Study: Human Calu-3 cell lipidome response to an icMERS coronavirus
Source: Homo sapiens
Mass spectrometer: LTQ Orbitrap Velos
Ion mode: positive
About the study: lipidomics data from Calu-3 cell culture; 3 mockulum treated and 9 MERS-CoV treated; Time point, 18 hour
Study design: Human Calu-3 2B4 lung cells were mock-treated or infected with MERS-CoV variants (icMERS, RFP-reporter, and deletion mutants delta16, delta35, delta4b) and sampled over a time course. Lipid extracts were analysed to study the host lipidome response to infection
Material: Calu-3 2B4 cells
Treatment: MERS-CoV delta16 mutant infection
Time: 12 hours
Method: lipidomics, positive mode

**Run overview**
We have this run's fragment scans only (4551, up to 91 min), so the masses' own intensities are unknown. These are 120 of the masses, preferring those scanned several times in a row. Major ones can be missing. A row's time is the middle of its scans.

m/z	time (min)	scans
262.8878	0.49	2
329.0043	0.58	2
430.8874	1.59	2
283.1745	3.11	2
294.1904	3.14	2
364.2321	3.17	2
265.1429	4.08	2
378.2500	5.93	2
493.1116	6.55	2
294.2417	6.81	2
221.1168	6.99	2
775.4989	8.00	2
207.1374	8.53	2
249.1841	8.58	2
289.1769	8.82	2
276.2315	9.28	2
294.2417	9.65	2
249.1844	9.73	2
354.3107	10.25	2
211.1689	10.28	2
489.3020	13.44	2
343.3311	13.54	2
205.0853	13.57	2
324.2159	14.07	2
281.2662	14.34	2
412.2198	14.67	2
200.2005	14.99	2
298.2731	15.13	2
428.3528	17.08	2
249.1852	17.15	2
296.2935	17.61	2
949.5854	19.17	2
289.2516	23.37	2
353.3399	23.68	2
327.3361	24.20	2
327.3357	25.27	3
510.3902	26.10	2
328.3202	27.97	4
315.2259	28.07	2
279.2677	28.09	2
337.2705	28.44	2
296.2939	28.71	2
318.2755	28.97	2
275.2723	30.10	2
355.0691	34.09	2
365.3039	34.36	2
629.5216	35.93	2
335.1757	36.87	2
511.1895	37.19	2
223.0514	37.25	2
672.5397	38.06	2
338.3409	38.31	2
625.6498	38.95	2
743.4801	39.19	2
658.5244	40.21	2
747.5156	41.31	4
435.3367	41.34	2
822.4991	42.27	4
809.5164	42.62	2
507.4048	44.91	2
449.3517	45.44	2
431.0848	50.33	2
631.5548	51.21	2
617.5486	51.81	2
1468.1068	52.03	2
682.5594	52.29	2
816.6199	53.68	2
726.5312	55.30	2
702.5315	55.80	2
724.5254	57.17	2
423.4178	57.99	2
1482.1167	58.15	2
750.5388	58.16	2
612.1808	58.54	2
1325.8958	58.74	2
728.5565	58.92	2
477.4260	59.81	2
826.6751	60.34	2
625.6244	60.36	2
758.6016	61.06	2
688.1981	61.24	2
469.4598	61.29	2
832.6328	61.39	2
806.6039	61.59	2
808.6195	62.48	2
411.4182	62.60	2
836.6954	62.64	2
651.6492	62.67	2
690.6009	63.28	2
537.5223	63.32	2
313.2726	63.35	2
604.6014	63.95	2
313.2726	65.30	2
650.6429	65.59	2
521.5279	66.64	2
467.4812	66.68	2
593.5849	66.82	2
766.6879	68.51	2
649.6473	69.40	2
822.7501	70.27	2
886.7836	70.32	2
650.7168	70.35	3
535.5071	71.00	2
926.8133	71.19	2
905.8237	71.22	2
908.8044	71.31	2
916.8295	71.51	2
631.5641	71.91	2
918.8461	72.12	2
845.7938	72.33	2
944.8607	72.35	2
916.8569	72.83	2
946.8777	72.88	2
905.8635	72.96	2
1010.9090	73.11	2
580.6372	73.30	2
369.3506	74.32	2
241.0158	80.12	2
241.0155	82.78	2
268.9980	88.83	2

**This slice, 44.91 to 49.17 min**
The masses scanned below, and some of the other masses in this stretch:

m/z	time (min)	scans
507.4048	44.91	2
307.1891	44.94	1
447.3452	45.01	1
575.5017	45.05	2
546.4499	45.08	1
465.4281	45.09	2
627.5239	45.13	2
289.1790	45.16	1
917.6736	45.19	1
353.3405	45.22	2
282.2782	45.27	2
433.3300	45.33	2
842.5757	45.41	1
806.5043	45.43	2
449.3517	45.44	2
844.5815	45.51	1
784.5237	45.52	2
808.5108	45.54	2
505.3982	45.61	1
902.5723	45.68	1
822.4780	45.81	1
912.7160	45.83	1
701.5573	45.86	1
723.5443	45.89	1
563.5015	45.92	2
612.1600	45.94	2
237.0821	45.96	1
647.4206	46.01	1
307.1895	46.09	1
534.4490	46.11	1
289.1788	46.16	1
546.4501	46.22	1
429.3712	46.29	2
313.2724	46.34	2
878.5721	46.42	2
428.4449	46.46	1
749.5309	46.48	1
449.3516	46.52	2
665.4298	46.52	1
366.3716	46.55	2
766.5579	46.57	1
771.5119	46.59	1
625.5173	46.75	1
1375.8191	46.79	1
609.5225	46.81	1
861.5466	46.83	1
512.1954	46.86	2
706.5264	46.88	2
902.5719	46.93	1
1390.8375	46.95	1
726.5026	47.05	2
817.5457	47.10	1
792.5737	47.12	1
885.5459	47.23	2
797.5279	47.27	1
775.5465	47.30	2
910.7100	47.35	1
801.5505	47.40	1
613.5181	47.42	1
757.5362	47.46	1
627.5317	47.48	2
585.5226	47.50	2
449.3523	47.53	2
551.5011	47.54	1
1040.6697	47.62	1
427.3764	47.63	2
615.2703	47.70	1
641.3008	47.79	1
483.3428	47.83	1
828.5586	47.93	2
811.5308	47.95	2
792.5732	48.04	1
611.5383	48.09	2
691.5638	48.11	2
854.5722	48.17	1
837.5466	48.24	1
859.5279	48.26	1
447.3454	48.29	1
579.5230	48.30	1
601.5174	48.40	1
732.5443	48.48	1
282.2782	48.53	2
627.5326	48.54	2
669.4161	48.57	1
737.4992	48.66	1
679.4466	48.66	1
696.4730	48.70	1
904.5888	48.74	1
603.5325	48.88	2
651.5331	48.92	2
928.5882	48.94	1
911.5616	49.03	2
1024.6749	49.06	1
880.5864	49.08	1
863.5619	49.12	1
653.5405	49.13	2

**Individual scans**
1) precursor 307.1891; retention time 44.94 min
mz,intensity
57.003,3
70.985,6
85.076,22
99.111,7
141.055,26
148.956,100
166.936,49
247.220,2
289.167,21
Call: The ion is C18H27O4+. A better scan would help confirm this. Some main peaks are unassigned, so the spectrum may be mixed.

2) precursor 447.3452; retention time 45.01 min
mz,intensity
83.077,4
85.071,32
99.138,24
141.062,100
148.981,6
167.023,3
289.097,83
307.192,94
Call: Ion formula probably C28H47O4+. Some main peaks are unassigned, so the spectrum may be mixed.

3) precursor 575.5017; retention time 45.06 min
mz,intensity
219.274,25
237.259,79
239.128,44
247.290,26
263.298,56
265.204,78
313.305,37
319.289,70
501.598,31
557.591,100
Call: Ion formula probably C37H67O4+.

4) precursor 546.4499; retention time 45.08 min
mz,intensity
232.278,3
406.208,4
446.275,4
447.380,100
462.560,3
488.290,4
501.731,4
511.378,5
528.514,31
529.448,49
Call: Ion formula probably C34H60NO4+.

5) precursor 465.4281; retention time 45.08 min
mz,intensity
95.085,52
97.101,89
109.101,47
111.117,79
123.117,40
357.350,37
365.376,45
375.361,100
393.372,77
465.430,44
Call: Ion formula probably C30H57O3+.
Peak formulas, by exact mass:
95.085 = C7H11+
97.101 = C7H13+
109.101 = C8H13+
111.117 = C8H15+
123.117 = C9H15+
365.376 = C25H49O+
375.361 = C26H47O+ loss of C4H10O2
393.372 = C26H49O2+ loss of C4H8O
465.430 = precursor

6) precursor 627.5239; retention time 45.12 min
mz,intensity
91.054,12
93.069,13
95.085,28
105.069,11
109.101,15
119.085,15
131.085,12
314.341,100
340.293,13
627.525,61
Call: Small ions: 131.085 C10H11+, 119.085 C9H11+, 109.101 C8H13+, 105.069 C8H9+, 95.085 C7H11+, 93.069 C7H9+, 91.054 C7H7+. Formula: undetermined. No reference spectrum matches.

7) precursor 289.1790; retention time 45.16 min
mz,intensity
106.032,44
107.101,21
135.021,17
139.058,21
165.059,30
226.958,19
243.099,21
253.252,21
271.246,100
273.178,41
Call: The ion is C18H25O3+. A better scan would help confirm this. Some main peaks are unassigned, so the spectrum may be mixed.

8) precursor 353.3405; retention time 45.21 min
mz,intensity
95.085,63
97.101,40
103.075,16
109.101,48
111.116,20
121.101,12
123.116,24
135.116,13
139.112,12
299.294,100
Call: Ion formula probably C23H45O2+.
Peak formulas, by exact mass:
95.085 = C7H11+
97.101 = C7H13+
103.075 = C5H11O2+
109.101 = C8H13+
111.116 = C8H15+
121.101 = C9H13+
123.116 = C9H15+
135.116 = C10H15+
139.112 = C9H15O+
299.294 = C19H39O2+ loss of C4H6

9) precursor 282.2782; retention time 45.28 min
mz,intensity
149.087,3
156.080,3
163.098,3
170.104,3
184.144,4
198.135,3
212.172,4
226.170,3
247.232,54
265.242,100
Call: Ion formula probably C18H36NO+. A better scan would help confirm this.

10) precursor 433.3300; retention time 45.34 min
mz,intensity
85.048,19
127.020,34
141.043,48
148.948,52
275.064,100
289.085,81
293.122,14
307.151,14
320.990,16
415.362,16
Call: Ion formula probably C27H45O4+. A better scan would help confirm this. Some main peaks are unassigned, so the spectrum may be mixed.

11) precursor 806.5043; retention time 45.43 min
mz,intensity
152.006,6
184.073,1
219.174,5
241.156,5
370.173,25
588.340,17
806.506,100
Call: Tentatively CC(C)Cc1cc(Cn2c(=O)n(Cc3cc(CC(C)C)c(O)c(C(C)(C)C)c3)c(=O)n(Cc3cc(CC(C)C)c(O)c(C(C)(C)C)c3)c2=O)cc(C(C)(C)C)c1O or a related isomer (C48H69N3O6, [M+Na]+).
Peak formulas, by exact mass:
152.006 = C3H3N3NaO3+
219.174 = C15H23O+
241.156 = C15H22NaO+
370.173 = C18H25N3NaO4+
588.340 = C33H47N3NaO5+
806.506 = precursor

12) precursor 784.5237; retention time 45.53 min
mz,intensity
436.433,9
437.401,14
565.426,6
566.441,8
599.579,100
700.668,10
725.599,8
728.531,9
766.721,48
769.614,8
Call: Ion formula probably C48H70N3O6+. This ion alone may not settle the call. Some main peaks are unassigned, so the spectrum may be mixed.

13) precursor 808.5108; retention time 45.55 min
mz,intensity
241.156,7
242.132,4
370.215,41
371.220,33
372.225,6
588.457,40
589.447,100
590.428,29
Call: Ion formula probably C48H69N3NaO6+. The selected precursor is its M+2 isotope peak.

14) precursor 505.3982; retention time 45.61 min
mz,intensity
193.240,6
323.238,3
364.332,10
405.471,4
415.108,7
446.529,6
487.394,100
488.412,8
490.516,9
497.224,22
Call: Ion formula probably C30H53N2O4+. A better scan would help confirm this.

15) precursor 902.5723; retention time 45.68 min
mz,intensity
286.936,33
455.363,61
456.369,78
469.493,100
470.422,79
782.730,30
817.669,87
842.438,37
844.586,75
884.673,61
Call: Ion formula probably C47H85NO13P+. A better scan would help confirm this.

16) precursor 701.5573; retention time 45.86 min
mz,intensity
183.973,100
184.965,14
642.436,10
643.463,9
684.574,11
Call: Ion formula probably C39H78N2O6P+. A better scan would help confirm this. Some main peaks are unassigned, so the spectrum may be mixed.

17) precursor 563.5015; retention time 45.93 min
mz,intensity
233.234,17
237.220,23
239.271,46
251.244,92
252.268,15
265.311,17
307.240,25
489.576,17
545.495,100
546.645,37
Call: Ion formula probably C36H67O4+.

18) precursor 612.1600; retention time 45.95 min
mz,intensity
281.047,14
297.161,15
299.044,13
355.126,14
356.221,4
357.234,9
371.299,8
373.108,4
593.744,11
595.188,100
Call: Likely siloxane background ion. A better scan would help confirm this.

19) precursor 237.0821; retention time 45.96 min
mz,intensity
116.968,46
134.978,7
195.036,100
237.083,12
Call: Likely inorganic or metal-containing ion.

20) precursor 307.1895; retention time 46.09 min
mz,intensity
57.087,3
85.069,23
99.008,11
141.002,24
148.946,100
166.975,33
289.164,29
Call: Ion formula probably C18H27O4+. A better scan would help confirm this. Some main peaks are unassigned, so the spectrum may be mixed.

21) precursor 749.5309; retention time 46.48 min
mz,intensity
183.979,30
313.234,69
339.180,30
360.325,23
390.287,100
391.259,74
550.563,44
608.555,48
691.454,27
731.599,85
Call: Ion formula probably C40H78O10P+. This ion alone may not settle the call.

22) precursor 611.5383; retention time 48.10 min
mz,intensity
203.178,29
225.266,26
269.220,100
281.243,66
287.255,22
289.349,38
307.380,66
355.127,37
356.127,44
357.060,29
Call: Ion formula probably C41H71O3+. Some main peaks are unassigned, so the spectrum may be mixed.

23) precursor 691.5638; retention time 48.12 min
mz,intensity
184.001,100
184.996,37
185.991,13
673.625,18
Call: Likely inorganic or metal-containing ion. A better scan would help confirm this.

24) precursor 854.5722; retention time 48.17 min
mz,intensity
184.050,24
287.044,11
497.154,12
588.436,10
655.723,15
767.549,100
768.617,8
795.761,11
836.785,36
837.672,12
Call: Ion formula probably C43H85NO13P+. A better scan would help confirm this.

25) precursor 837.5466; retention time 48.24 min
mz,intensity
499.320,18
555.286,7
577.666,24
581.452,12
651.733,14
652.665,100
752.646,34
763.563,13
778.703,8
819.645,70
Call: Ion formula probably C43H82O13P+. This ion alone may not settle the call. Some main peaks are unassigned, so the spectrum may be mixed.

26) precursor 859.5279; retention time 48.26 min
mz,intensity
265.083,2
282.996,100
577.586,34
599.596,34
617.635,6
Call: Ion formula probably C43H81NaO13P+. A better scan would help confirm this.

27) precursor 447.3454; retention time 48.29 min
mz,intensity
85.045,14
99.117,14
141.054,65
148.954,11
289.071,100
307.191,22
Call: Ion formula probably C28H47O4+. A better scan would help confirm this. Some main peaks are unassigned, so the spectrum may be mixed.

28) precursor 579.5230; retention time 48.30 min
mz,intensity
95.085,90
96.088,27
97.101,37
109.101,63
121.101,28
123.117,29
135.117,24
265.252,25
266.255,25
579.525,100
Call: Small ions: 135.117 C10H15+, 123.117 C9H15+, 121.101 C9H13+, 109.101 C8H13+, 97.101 C7H13+, 95.085 C7H11+. Tentative formulas, best first: C39H67N2O+, score 0.15. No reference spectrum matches.

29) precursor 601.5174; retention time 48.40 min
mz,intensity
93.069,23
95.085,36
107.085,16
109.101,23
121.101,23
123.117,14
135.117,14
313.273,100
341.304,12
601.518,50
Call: Ion formula probably C39H69O4+.
Peak formulas, by exact mass:
93.069 = C7H9+
95.085 = C7H11+
107.085 = C8H11+
109.101 = C8H13+
121.101 = C9H13+
123.117 = C9H15+
135.117 = C10H15+
313.273 = C19H37O3+
341.304 = C21H41O3+
601.518 = precursor

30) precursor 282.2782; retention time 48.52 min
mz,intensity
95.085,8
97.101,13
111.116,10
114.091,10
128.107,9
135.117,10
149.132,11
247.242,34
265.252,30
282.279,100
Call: A weak lead: FA 18:1 amide, C18H35NO, [M+H]+.
Peak formulas, by exact mass:
95.085 = C7H11+
97.101 = C7H13+
111.116 = C8H15+
114.091 = C6H12NO+
128.107 = C7H14NO+
135.117 = C10H15+
149.132 = C11H17+
247.242 = C18H31+ loss of H2O + NH3
265.252 = C18H33O+ loss of NH3
282.279 = precursor

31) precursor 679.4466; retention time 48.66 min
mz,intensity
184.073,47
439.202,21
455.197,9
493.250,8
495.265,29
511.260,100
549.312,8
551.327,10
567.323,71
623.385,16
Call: Neutral losses: C4H8 to 623.385. Tentative formulas, best first: C42H64O5P+, score 0.52. Top candidate: [M+H]+ of C42H63O5P. Under C42H64O5P+: assigned product ions: 623.385 C38H56O5P+, 567.323 C34H48O5P+, 551.327 C34H48O4P+, 549.312 C34H46O4P+, 511.260 C30H40O5P+, 495.265 C30H40O4P+, 493.250 C30H38O4P+, 455.197 C26H32O5P+, 439.202 C26H32O4P+. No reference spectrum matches.

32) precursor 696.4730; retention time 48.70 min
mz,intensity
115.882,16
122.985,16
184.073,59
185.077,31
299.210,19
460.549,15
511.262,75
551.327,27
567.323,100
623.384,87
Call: Ion formula probably C42H67NO5P+. A better scan would help confirm this.
Peak formulas, by exact mass:
184.073 = C5H15NO4P+
551.327 = C34H48O4P+
567.323 = C34H48O5P+
623.384 = C38H56O5P+ loss of C4H11N

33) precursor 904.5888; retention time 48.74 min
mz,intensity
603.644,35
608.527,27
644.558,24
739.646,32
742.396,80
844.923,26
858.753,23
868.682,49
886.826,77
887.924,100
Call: Ion formula probably C47H87NO13P+.

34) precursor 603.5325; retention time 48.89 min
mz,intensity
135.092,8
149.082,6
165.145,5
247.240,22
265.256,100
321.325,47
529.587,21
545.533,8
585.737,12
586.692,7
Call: Ion formula probably C39H71O4+.

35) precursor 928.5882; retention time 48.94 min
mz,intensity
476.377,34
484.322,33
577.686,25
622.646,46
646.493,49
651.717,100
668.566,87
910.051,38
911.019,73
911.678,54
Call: Ion formula probably C49H87NO13P+.

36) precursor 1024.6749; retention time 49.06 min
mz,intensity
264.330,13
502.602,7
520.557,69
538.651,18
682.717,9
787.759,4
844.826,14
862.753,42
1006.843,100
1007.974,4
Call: Ion formula probably C52H98NO18+. A better scan would help confirm this. Some main peaks are unassigned, so the spectrum may be mixed.

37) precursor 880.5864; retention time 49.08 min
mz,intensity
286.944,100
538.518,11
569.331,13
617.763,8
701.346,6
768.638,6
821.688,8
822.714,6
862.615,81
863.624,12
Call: Likely the lipid PI 36:2 (C45H83O13P, [M+NH4]+). This ion alone may not settle the call.
Peak formulas, by exact mass:
286.944 = C5H4O12P+
538.518 = C34H68NO3+

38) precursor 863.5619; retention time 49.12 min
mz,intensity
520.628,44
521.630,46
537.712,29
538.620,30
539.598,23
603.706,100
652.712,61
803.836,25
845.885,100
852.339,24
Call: Ion formula probably C45H84O13P+. A better scan would help confirm this. Some main peaks are unassigned, so the spectrum may be mixed.

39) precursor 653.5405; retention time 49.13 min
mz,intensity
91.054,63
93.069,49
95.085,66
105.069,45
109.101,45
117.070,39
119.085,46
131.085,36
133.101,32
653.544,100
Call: Small ions: 133.101 C10H13+, 131.085 C10H11+, 119.085 C9H11+, 117.070 C9H9+, 109.101 C8H13+, 105.069 C8H9+, 95.085 C7H11+, 93.069 C7H9+, 91.054 C7H7+. Commonly read as 91.054 (benzyl or tropylium), though other structures fit. Formula: undetermined. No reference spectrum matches.

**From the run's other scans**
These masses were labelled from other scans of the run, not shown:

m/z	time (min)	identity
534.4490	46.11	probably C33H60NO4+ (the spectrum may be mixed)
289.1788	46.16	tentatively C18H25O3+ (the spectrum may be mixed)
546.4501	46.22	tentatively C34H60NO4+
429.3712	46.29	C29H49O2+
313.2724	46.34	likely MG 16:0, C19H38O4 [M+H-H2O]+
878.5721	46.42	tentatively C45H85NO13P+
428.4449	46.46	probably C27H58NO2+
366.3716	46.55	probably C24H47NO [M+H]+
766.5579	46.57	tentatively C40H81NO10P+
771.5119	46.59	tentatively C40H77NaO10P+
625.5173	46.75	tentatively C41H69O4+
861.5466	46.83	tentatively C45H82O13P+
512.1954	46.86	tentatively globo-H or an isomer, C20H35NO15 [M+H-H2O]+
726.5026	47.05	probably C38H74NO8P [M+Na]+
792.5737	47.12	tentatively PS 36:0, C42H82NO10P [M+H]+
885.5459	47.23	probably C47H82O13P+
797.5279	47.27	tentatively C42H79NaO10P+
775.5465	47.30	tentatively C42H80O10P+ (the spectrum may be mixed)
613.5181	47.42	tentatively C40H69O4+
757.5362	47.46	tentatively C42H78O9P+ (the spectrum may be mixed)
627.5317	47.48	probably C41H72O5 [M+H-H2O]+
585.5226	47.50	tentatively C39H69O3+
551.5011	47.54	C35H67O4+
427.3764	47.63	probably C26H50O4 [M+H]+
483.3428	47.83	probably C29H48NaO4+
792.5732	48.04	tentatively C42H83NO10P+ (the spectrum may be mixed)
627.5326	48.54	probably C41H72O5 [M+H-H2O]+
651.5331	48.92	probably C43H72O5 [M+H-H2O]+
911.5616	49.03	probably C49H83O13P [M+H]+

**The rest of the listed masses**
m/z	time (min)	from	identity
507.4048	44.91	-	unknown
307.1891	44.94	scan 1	probably C18H27O4+ (the spectrum may be mixed)
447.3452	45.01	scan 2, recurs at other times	tentatively C28H47O4+ (the spectrum may be mixed) (perhaps background, or a peak's tail)
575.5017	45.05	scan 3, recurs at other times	tentatively C37H67O4+ (perhaps background, or a peak's tail)
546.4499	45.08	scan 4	tentatively C34H60NO4+
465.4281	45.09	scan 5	tentatively C30H57O3+
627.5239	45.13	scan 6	unknown
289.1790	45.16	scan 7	probably C18H25O3+ (the spectrum may be mixed)
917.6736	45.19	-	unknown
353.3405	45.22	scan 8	tentatively C23H45O2+
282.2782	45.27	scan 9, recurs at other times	tentatively C18H36NO+ (perhaps background, or a peak's tail)
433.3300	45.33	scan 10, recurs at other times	tentatively C27H45O4+ (the spectrum may be mixed) (perhaps background, or a peak's tail)
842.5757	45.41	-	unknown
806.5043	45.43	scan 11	tentatively CC(C)Cc1cc(Cn2c(=O)n(Cc3cc(CC(C)C)c(O)c(C(C)(C)C)c3)c(=O)n(Cc3cc(CC(C)C)c(O)c(C(C)(C)C)c3)c2=O)cc(C(C)(C)C)c1O or an isomer, C48H69N3O6 [M+Na]+, usually a lab contaminant
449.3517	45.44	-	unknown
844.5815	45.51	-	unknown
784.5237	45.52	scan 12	tentatively C48H70N3O6+ (the spectrum may be mixed)
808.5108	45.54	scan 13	perhaps an isotope peak of C48H69N3NaO6+
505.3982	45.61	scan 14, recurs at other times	tentatively C30H53N2O4+ (perhaps background, or a peak's tail)
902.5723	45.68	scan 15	tentatively C47H85NO13P+
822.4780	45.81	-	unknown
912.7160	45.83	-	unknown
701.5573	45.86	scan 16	tentatively C39H78N2O6P+ (the spectrum may be mixed)
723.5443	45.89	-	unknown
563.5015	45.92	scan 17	tentatively C36H67O4+
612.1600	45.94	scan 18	probably a siloxane background ion
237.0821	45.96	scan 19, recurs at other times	probably an inorganic or metal-containing ion (perhaps background, or a peak's tail)
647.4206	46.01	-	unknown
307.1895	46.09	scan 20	tentatively C18H27O4+ (the spectrum may be mixed)
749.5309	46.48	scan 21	tentatively C40H78O10P+
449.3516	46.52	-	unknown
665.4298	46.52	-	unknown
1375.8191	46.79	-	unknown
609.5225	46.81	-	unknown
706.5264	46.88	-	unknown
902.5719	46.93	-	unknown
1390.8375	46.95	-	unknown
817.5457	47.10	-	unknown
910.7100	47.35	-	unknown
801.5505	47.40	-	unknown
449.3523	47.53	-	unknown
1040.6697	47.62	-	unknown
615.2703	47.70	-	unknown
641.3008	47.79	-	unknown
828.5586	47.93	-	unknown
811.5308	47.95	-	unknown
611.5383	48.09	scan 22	tentatively C41H71O3+ (the spectrum may be mixed)
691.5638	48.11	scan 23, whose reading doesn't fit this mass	unknown
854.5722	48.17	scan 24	tentatively C43H85NO13P+
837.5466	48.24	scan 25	tentatively C43H82O13P+ (the spectrum may be mixed)
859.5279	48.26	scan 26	tentatively C43H81NaO13P+
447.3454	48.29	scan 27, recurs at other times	tentatively C28H47O4+ (the spectrum may be mixed) (perhaps background, or a peak's tail)
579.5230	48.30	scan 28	unknown
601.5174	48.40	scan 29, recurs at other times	tentatively C39H69O4+ (perhaps background, or a peak's tail)
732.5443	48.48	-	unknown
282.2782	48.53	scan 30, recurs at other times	tentatively FA 18:1 amide, C18H35NO [M+H]+, usually a lab contaminant (perhaps background, or a peak's tail)
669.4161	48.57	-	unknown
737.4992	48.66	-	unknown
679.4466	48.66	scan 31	unknown
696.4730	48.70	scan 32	tentatively C42H67NO5P+
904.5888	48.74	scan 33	tentatively C47H87NO13P+
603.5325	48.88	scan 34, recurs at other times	tentatively C39H71O4+ (perhaps background, or a peak's tail)
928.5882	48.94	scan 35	tentatively C49H87NO13P+
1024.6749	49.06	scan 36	tentatively C52H98NO18+ (the spectrum may be mixed)
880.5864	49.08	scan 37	likely PI 36:2, C45H83O13P [M+NH4]+
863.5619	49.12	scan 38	tentatively C45H84O13P+ (the spectrum may be mixed)
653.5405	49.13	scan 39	unknown